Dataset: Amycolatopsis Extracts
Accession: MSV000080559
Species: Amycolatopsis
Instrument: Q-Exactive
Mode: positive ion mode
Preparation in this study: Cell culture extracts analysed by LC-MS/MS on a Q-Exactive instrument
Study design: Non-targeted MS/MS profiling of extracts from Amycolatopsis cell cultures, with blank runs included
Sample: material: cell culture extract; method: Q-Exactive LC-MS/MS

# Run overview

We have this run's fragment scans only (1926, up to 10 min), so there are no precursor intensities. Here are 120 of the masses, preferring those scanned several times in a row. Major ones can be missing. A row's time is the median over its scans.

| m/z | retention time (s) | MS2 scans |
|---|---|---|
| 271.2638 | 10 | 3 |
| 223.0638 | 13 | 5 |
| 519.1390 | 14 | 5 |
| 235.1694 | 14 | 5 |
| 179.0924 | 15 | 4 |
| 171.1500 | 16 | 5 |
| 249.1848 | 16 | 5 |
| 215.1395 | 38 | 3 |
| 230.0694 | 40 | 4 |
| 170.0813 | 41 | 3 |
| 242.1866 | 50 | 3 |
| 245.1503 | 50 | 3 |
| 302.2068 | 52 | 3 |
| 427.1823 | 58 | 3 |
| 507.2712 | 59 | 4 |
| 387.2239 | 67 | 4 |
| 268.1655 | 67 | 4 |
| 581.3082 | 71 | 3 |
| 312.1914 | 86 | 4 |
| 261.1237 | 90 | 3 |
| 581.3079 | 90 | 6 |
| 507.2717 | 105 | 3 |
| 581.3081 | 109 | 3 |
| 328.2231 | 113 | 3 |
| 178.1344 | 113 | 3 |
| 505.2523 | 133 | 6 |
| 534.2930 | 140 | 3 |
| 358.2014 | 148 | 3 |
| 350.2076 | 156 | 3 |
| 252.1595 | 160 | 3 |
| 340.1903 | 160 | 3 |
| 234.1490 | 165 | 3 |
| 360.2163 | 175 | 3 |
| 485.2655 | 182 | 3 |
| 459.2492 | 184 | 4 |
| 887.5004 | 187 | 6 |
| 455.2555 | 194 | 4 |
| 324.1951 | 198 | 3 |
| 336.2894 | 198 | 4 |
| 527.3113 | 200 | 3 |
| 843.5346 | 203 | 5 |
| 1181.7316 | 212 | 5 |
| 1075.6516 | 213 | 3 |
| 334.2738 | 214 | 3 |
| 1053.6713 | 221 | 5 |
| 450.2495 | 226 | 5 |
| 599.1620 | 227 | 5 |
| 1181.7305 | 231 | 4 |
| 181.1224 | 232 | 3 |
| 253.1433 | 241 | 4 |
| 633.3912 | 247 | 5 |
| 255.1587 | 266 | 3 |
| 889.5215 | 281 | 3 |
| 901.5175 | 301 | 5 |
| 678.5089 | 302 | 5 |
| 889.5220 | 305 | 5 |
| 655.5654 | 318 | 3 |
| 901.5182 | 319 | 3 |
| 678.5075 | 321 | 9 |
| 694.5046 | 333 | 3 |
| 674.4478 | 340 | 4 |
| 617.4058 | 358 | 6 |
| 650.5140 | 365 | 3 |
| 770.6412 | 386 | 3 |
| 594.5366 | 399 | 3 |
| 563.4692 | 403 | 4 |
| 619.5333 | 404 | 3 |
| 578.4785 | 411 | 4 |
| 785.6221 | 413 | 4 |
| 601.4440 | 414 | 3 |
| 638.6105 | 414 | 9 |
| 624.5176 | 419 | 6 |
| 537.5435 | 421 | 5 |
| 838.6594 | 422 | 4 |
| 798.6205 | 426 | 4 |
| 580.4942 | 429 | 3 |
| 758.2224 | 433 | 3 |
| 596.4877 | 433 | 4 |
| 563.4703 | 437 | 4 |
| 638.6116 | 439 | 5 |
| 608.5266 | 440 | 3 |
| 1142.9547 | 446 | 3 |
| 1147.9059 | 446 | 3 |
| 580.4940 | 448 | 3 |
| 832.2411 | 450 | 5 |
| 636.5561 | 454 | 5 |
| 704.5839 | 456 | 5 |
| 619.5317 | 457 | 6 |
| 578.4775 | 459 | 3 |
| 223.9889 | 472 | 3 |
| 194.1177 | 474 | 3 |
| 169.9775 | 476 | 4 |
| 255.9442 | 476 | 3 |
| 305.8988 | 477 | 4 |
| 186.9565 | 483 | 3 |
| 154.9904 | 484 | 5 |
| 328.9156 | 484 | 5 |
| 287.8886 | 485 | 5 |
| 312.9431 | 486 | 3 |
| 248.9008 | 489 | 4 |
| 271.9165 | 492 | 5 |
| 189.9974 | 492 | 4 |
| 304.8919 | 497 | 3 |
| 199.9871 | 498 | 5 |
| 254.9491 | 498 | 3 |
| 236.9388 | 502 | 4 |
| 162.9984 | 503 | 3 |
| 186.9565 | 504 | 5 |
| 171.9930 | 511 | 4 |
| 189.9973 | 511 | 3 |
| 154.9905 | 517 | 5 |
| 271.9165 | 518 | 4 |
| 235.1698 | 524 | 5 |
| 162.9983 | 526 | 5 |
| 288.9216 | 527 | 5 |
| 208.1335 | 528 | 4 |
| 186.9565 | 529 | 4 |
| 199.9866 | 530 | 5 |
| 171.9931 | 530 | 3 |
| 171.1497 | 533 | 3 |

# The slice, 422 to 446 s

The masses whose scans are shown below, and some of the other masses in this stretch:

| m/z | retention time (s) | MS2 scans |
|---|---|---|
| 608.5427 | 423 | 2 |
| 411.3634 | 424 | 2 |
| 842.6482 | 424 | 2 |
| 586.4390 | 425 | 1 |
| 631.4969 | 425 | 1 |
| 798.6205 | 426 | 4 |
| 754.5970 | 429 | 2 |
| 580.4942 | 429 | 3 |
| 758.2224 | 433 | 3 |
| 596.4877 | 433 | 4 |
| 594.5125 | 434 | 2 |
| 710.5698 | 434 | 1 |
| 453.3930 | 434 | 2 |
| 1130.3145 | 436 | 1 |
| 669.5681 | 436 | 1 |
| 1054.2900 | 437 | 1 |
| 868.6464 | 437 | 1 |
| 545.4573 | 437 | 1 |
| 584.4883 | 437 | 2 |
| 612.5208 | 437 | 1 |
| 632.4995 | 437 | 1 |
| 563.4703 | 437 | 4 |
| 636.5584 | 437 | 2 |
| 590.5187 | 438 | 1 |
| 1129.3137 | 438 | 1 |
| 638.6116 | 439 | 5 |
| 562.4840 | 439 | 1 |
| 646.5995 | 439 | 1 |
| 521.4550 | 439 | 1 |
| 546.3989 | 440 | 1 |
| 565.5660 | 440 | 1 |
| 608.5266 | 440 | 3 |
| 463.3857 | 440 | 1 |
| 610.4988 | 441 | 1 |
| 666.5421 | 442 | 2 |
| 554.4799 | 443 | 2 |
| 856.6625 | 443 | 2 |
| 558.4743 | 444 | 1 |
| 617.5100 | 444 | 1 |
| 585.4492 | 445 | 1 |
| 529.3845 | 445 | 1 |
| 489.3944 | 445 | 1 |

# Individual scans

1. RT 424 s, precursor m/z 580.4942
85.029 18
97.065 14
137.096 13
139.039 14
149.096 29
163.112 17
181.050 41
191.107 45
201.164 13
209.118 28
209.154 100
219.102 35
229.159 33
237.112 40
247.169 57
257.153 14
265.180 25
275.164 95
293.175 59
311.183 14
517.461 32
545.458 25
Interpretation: Likely formula C35H62O5 ([M+NH4]+, ion C35H66NO5+).
Fragment ions: 545.458 = C35H61O4+ (H2O + NH3 lost); 517.461 = C34H61O3+ (CH5NO2 lost); 293.175 = C17H25O4+; 275.164 = C17H23O3+; 265.180 = C16H25O3+; 257.153 = C17H21O2+; 247.169 = C16H23O2+; 237.112 = C13H17O4+; 229.159 = C16H21O+; 219.102 = C13H15O3+; 209.154 = C13H21O2+; 209.118 = C12H17O3+; 201.164 = C15H21+; 191.107 = C12H15O2+; 181.050 = C9H9O4+; 163.112 = C11H15O+; 149.096 = C10H13O+; 139.039 = C7H7O3+; 137.096 = C9H13O+; 97.065 = C6H9O+; 85.029 = C4H5O2+

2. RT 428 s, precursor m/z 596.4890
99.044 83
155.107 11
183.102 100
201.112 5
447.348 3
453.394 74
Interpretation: Likely formula C35H62O6 ([M+NH4]+, ion C35H66NO6+).
Fragment ions: 453.394 = C28H53O4+; 201.112 = C10H17O4+; 183.102 = C10H15O3+; 155.107 = C9H15O2+; 99.044 = C5H7O2+

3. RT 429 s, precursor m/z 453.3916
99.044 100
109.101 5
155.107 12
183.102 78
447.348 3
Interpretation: Best ion formula, uncertain: C28H53O4+.
Fragment ions: 183.102 = C10H15O3+; 155.107 = C9H15O2+; 109.101 = C8H13+; 99.044 = C5H7O2+

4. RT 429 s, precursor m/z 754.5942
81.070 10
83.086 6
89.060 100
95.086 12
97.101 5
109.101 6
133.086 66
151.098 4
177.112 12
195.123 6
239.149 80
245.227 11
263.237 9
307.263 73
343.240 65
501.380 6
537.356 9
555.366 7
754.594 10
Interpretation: Fragments with one fitting formula: 109.101 C8H13+, 95.086 C7H11+, 89.060 C4H9O2+, 83.086 C6H11+, 81.070 C6H9+. Possible markers: 89.060 (polyethylene glycol unit).

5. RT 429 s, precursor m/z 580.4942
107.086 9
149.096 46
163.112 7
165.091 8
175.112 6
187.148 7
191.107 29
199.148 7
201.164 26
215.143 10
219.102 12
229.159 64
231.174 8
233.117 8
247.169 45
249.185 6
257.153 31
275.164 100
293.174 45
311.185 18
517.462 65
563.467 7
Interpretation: Likely formula C35H62O5 ([M+NH4]+, ion C35H66NO5+).
Fragment ions: 563.467 = C35H63O5+ (NH3 lost); 517.462 = C34H61O3+ (CH5NO2 lost); 311.185 = C17H27O5+; 293.174 = C17H25O4+; 275.164 = C17H23O3+; 257.153 = C17H21O2+; 249.185 = C16H25O2+; 247.169 = C16H23O2+; 233.117 = C14H17O3+; 231.174 = C16H23O+; 229.159 = C16H21O+; 219.102 = C13H15O3+; 215.143 = C15H19O+; 201.164 = C15H21+; 199.148 = C15H19+; 191.107 = C12H15O2+; 187.148 = C14H19+; 175.112 = C12H15O+; 165.091 = C10H13O2+; 163.112 = C11H15O+; 149.096 = C10H13O+; 107.086 = C8H11+

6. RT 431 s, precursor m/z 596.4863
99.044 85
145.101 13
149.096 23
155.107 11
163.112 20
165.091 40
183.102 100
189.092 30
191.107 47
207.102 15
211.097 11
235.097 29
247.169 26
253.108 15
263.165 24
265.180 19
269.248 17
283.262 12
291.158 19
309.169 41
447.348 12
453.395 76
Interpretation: Likely formula C35H62O6 ([M+NH4]+, ion C35H66NO6+). A better scan would help confirm this.
Fragment ions: 453.395 = C28H53O4+; 309.169 = C17H25O5+; 283.262 = C18H35O2+; 269.248 = C17H33O2+; 265.180 = C16H25O3+; 263.165 = C16H23O3+; 253.108 = C13H17O5+; 247.169 = C16H23O2+; 235.097 = C13H15O4+; 211.097 = C11H15O4+; 207.102 = C12H15O3+; 191.107 = C12H15O2+; 189.092 = C12H13O2+; 183.102 = C10H15O3+; 165.091 = C10H13O2+; 163.112 = C11H15O+; 155.107 = C9H15O2+; 149.096 = C10H13O+; 145.101 = C11H13+; 99.044 = C5H7O2+

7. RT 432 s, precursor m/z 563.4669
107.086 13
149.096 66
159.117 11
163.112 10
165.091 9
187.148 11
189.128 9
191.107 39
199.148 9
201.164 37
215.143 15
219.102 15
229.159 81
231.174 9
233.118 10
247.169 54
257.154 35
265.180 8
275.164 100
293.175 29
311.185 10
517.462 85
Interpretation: Composition C35H63O5+; not identified further.
Fragment ions: 517.462 = C34H61O3+ (CH2O2 lost); 311.185 = C17H27O5+; 293.175 = C17H25O4+; 275.164 = C17H23O3+; 265.180 = C16H25O3+; 257.154 = C17H21O2+; 247.169 = C16H23O2+; 233.118 = C14H17O3+; 231.174 = C16H23O+; 229.159 = C16H21O+; 219.102 = C13H15O3+; 215.143 = C15H19O+; 201.164 = C15H21+; 199.148 = C15H19+; 191.107 = C12H15O2+; 189.128 = C13H17O+; 187.148 = C14H19+; 165.091 = C10H13O2+; 163.112 = C11H15O+; 159.117 = C12H15+; 149.096 = C10H13O+; 107.086 = C8H11+

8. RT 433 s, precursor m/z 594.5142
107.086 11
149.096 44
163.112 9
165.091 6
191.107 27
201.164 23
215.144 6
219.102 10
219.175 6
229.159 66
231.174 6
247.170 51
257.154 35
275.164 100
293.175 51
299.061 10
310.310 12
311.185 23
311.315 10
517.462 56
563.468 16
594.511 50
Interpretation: Likely formula C36H64O5 ([M+NH4]+, ion C36H68NO5+).
Fragment ions: 594.511 = C36H68NO5+ (precursor); 563.468 = C35H63O5+ (CH5N lost); 517.462 = C34H61O3+ (C2H7NO2 lost); 311.185 = C17H27O5+; 310.310 = C20H40NO+; 293.175 = C17H25O4+; 275.164 = C17H23O3+; 257.154 = C17H21O2+; 247.170 = C16H23O2+; 231.174 = C16H23O+; 229.159 = C16H21O+; 219.175 = C15H23O+; 219.102 = C13H15O3+; 215.144 = C15H19O+; 201.164 = C15H21+; 191.107 = C12H15O2+; 165.091 = C10H13O2+; 163.112 = C11H15O+; 149.096 = C10H13O+; 107.086 = C8H11+

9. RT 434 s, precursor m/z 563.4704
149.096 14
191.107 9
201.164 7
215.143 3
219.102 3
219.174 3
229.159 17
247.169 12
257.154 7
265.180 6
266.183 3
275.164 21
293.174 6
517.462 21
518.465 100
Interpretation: Likely formula C35H62O5 ([M+H]+, ion C35H63O5+).

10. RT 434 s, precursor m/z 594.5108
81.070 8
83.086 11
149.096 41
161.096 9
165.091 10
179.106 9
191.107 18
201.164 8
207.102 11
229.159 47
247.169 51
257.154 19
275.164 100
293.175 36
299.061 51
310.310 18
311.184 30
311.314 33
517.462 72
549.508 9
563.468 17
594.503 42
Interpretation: Likely formula C36H64O5 ([M+NH4]+, ion C36H68NO5+).
Fragment ions: 594.503 = C36H68NO5+ (precursor); 563.468 = C35H63O5+ (CH5N lost); 517.462 = C34H61O3+ (C2H7NO2 lost); 311.184 = C17H27O5+; 310.310 = C20H40NO+; 293.175 = C17H25O4+; 275.164 = C17H23O3+; 257.154 = C17H21O2+; 247.169 = C16H23O2+; 229.159 = C16H21O+; 207.102 = C12H15O3+; 201.164 = C15H21+; 191.107 = C12H15O2+; 179.106 = C11H15O2+; 165.091 = C10H13O2+; 161.096 = C11H13O+; 149.096 = C10H13O+; 83.086 = C6H11+; 81.070 = C6H9+

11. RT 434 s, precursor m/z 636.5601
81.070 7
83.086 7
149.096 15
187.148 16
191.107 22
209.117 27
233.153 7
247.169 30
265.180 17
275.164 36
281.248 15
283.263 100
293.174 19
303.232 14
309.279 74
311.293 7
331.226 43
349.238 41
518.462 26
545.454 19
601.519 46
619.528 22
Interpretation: Likely formula C39H70O5 ([M+NH4]+, ion C39H74NO5+).
Fragment ions: 619.528 = C39H71O5+ (NH3 lost); 601.519 = C39H69O4+ (H2O + NH3 lost); 349.238 = C21H33O4+; 331.226 = C21H31O3+; 309.279 = C20H37O2+; 303.232 = C20H31O2+; 293.174 = C17H25O4+; 283.263 = C18H35O2+; 281.248 = C18H33O2+; 275.164 = C17H23O3+; 265.180 = C16H25O3+; 247.169 = C16H23O2+; 233.153 = C15H21O2+; 209.117 = C12H17O3+; 191.107 = C12H15O2+; 187.148 = C14H19+; 149.096 = C10H13O+; 83.086 = C6H11+; 81.070 = C6H9+

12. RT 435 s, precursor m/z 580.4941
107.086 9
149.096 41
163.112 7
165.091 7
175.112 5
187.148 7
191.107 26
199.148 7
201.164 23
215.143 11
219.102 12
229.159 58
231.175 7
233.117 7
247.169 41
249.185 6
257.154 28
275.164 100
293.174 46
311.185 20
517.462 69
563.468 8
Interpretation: Likely formula C35H62O5 ([M+NH4]+, ion C35H66NO5+).
Fragment ions: 563.468 = C35H63O5+ (NH3 lost); 517.462 = C34H61O3+ (CH5NO2 lost); 311.185 = C17H27O5+; 293.174 = C17H25O4+; 275.164 = C17H23O3+; 257.154 = C17H21O2+; 249.185 = C16H25O2+; 247.169 = C16H23O2+; 233.117 = C14H17O3+; 231.175 = C16H23O+; 229.159 = C16H21O+; 219.102 = C13H15O3+; 215.143 = C15H19O+; 201.164 = C15H21+; 199.148 = C15H19+; 191.107 = C12H15O2+; 187.148 = C14H19+; 175.112 = C12H15O+; 165.091 = C10H13O2+; 163.112 = C11H15O+; 149.096 = C10H13O+; 107.086 = C8H11+

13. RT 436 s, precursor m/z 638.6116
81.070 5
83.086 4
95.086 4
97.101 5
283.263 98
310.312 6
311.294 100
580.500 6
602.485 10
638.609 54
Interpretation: Composition C40H80NO4+; not identified further.
Fragment ions: 638.609 = C40H80NO4+ (precursor); 311.294 = C20H39O2+; 310.312 = C20H40NO+; 283.263 = C18H35O2+; 97.101 = C7H13+; 95.086 = C7H11+; 83.086 = C6H11+; 81.070 = C6H9+

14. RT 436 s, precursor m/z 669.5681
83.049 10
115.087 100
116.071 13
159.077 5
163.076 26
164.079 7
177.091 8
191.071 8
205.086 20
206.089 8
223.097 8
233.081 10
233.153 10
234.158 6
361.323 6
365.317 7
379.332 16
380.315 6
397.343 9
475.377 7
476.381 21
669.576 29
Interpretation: Fragments with one fitting formula: 116.071 C5H10NO2+, 115.087 C5H11N2O+.

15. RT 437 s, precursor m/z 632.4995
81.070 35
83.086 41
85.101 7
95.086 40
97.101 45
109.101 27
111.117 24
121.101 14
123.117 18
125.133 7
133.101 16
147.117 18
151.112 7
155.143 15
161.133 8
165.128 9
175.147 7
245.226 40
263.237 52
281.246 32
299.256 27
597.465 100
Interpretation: Fragments with one fitting formula: 165.128 C11H17O+, 161.133 C12H17+, 147.117 C11H15+, 133.101 C10H13+, 125.133 C9H17+, 123.117 C9H15+, 121.101 C9H13+, 111.117 C8H15+, 109.101 C8H13+, 97.101 C7H13+, 95.086 C7H11+, 85.101 C6H13+, 83.086 C6H11+, 81.070 C6H9+.

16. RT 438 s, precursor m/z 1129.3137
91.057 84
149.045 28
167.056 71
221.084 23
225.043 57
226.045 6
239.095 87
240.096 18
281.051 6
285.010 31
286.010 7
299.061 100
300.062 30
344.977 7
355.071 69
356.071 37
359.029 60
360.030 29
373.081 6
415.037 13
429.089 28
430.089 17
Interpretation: Likely siloxane background ion.

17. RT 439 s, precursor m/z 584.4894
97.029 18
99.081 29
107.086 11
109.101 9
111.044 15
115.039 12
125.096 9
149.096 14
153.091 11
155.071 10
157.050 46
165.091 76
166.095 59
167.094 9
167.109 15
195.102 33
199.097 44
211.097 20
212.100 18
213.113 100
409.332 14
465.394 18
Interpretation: Likely formula C34H62O6 ([M+NH4]+, ion C34H66NO6+).
Fragment ions: 465.394 = C29H53O4+; 409.332 = C25H45O4+; 213.113 = C11H17O4+; 211.097 = C11H15O4+; 199.097 = C10H15O4+; 195.102 = C11H15O3+; 165.091 = C10H13O2+; 157.050 = C7H9O4+; 155.071 = C8H11O3+; 153.091 = C9H13O2+; 149.096 = C10H13O+; 125.096 = C8H13O+; 115.039 = C5H7O3+; 111.044 = C6H7O2+; 109.101 = C8H13+; 107.086 = C8H11+; 99.081 = C6H11O+; 97.029 = C5H5O2+

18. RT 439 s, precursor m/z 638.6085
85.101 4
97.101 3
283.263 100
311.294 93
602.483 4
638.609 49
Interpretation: Composition C40H80NO4+; not identified further.
Fragment ions: 638.609 = C40H80NO4+ (precursor); 311.294 = C20H39O2+; 283.263 = C18H35O2+

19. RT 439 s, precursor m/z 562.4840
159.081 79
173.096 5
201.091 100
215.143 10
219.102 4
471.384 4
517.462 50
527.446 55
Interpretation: Best ion formula, uncertain: C35H64NO4+.
Fragment ions: 527.446 = C35H59O3+ (H2O + NH3 lost); 517.462 = C34H61O3+ (CH3NO lost); 215.143 = C15H19O+; 201.091 = C13H13O2+; 173.096 = C12H13O+; 159.081 = C11H11O+

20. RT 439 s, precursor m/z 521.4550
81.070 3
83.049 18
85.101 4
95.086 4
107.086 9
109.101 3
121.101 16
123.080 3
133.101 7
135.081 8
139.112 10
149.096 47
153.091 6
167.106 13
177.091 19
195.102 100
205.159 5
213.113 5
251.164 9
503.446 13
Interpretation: Best ion formula, uncertain: C33H61O4+.
Fragment ions: 503.446 = C33H59O3+ (H2O lost); 251.164 = C15H23O3+; 213.113 = C11H17O4+; 205.159 = C14H21O+; 195.102 = C11H15O3+; 177.091 = C11H13O2+; 167.106 = C10H15O2+; 153.091 = C9H13O2+; 149.096 = C10H13O+; 139.112 = C9H15O+; 135.081 = C9H11O+; 133.101 = C10H13+; 121.101 = C9H13+; 107.086 = C8H11+; 95.086 = C7H11+; 83.049 = C5H7O+

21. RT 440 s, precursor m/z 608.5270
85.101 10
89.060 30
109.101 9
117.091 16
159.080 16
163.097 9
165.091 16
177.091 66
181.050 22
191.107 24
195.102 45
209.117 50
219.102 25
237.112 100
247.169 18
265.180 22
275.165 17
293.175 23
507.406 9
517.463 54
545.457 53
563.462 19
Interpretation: Best ion formula, uncertain: C37H70NO5+. A better scan would help confirm this.
Fragment ions: 545.457 = C35H61O4+; 517.463 = C34H61O3+ (C3H9NO2 lost); 507.406 = C31H55O5+; 293.175 = C17H25O4+; 275.165 = C17H23O3+; 265.180 = C16H25O3+; 247.169 = C16H23O2+; 237.112 = C13H17O4+; 219.102 = C13H15O3+; 209.117 = C12H17O3+; 195.102 = C11H15O3+; 191.107 = C12H15O2+; 181.050 = C9H9O4+; 177.091 = C11H13O2+; 165.091 = C10H13O2+; 163.097 = C7H15O4+; 159.080 = C11H11O+; 117.091 = C6H13O2+; 109.101 = C8H13+; 85.101 = C6H13+

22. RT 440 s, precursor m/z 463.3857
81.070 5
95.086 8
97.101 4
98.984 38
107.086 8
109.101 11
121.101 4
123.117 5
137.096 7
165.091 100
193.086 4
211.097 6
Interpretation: Fragments with one fitting formula: 137.096 C9H13O+, 123.117 C9H15+, 109.101 C8H13+, 107.086 C8H11+, 95.086 C7H11+.

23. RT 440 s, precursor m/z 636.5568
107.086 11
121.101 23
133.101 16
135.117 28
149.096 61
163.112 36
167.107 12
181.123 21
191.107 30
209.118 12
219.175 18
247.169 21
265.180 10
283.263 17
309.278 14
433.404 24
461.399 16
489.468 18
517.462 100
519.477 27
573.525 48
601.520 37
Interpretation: Likely formula C39H70O5 ([M+NH4]+, ion C39H74NO5+).
Fragment ions: 601.520 = C39H69O4+ (H2O + NH3 lost); 573.525 = C38H69O3+ (CH5NO2 lost); 519.477 = C34H63O3+; 517.462 = C34H61O3+; 489.468 = C33H61O2+; 461.399 = C30H53O3+; 433.404 = C29H53O2+; 309.278 = C20H37O2+; 283.263 = C18H35O2+; 265.180 = C16H25O3+; 247.169 = C16H23O2+; 219.175 = C15H23O+; 209.118 = C12H17O3+; 191.107 = C12H15O2+; 181.123 = C11H17O2+; 167.107 = C10H15O2+; 163.112 = C11H15O+; 149.096 = C10H13O+; 135.117 = C10H15+; 133.101 = C10H13+; 121.101 = C9H13+; 107.086 = C8H11+

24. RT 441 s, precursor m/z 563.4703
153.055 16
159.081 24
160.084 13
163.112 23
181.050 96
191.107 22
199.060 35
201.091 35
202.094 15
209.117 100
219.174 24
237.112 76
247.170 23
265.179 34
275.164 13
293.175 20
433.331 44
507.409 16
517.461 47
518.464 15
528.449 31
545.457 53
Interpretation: Likely formula C35H62O5 ([M+H]+, ion C35H63O5+). A better scan would help confirm this.
Fragment ions: 545.457 = C35H61O4+ (H2O lost); 517.461 = C34H61O3+ (CH2O2 lost); 433.331 = C27H45O4+; 293.175 = C17H25O4+; 275.164 = C17H23O3+; 265.179 = C16H25O3+; 247.170 = C16H23O2+; 237.112 = C13H17O4+; 219.174 = C15H23O+; 209.117 = C12H17O3+; 201.091 = C13H13O2+; 199.060 = C9H11O5+; 191.107 = C12H15O2+; 181.050 = C9H9O4+; 163.112 = C11H15O+; 159.081 = C11H11O+; 153.055 = C8H9O3+

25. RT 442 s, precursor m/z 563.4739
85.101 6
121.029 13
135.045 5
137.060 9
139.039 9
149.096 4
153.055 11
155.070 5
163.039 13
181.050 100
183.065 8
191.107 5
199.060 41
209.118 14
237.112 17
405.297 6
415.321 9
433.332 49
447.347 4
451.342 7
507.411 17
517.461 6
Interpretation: Mass differences fit C4H8 to 507.411. Fragments with one fitting formula: 85.101 C6H13+.

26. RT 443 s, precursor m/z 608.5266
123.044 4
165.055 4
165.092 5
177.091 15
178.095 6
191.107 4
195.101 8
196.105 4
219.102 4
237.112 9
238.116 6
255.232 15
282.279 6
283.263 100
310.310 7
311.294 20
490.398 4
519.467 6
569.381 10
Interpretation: Best ion formula, uncertain: C37H70NO5+.
Fragment ions: 311.294 = C20H39O2+; 310.310 = C20H40NO+; 283.263 = C18H35O2+; 282.279 = C18H36NO+; 255.232 = C16H31O2+; 237.112 = C13H17O4+; 219.102 = C13H15O3+; 195.101 = C11H15O3+; 177.091 = C11H13O2+; 165.092 = C10H13O2+; 165.055 = C9H9O3+; 123.044 = C7H7O2+

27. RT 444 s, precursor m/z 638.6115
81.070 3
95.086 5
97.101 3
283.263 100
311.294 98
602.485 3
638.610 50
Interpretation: Composition C40H80NO4+; not identified further.
Fragment ions: 638.610 = C40H80NO4+ (precursor); 311.294 = C20H39O2+; 283.263 = C18H35O2+; 95.086 = C7H11+

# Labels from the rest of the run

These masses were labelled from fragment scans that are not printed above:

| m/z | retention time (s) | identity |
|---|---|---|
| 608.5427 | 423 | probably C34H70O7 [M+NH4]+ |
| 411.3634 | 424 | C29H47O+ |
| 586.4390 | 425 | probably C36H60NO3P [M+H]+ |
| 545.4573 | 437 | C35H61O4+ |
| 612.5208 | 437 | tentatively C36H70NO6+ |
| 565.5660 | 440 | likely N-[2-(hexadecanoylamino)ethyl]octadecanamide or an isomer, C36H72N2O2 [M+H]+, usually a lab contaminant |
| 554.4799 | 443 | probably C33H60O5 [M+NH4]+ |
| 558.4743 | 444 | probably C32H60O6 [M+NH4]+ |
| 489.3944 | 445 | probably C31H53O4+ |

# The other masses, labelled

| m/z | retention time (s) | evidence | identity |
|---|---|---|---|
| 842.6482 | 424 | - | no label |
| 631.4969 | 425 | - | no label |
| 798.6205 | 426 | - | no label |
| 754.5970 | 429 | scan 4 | no label |
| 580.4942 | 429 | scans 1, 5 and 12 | probably C35H62O5 [M+NH4]+ |
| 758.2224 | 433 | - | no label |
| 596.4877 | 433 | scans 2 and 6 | probably C35H62O6 [M+NH4]+ |
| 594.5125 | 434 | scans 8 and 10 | probably C36H64O5 [M+NH4]+ |
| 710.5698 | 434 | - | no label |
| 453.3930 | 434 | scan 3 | tentatively C28H53O4+ |
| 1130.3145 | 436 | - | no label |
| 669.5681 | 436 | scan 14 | no label |
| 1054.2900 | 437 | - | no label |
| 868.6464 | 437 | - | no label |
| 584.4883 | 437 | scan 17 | probably C34H62O6 [M+NH4]+ |
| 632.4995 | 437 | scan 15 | no label |
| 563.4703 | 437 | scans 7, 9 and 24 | probably C35H62O5 [M+H]+ |
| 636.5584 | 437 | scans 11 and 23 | probably C39H70O5 [M+NH4]+ |
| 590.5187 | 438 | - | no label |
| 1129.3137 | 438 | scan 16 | probably a siloxane background ion |
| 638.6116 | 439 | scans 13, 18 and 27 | C40H80NO4+ |
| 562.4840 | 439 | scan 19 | tentatively C35H64NO4+ |
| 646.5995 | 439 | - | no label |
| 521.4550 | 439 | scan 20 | tentatively C33H61O4+ |
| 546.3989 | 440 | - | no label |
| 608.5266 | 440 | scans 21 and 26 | tentatively C37H70NO5+ |
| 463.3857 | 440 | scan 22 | no label |
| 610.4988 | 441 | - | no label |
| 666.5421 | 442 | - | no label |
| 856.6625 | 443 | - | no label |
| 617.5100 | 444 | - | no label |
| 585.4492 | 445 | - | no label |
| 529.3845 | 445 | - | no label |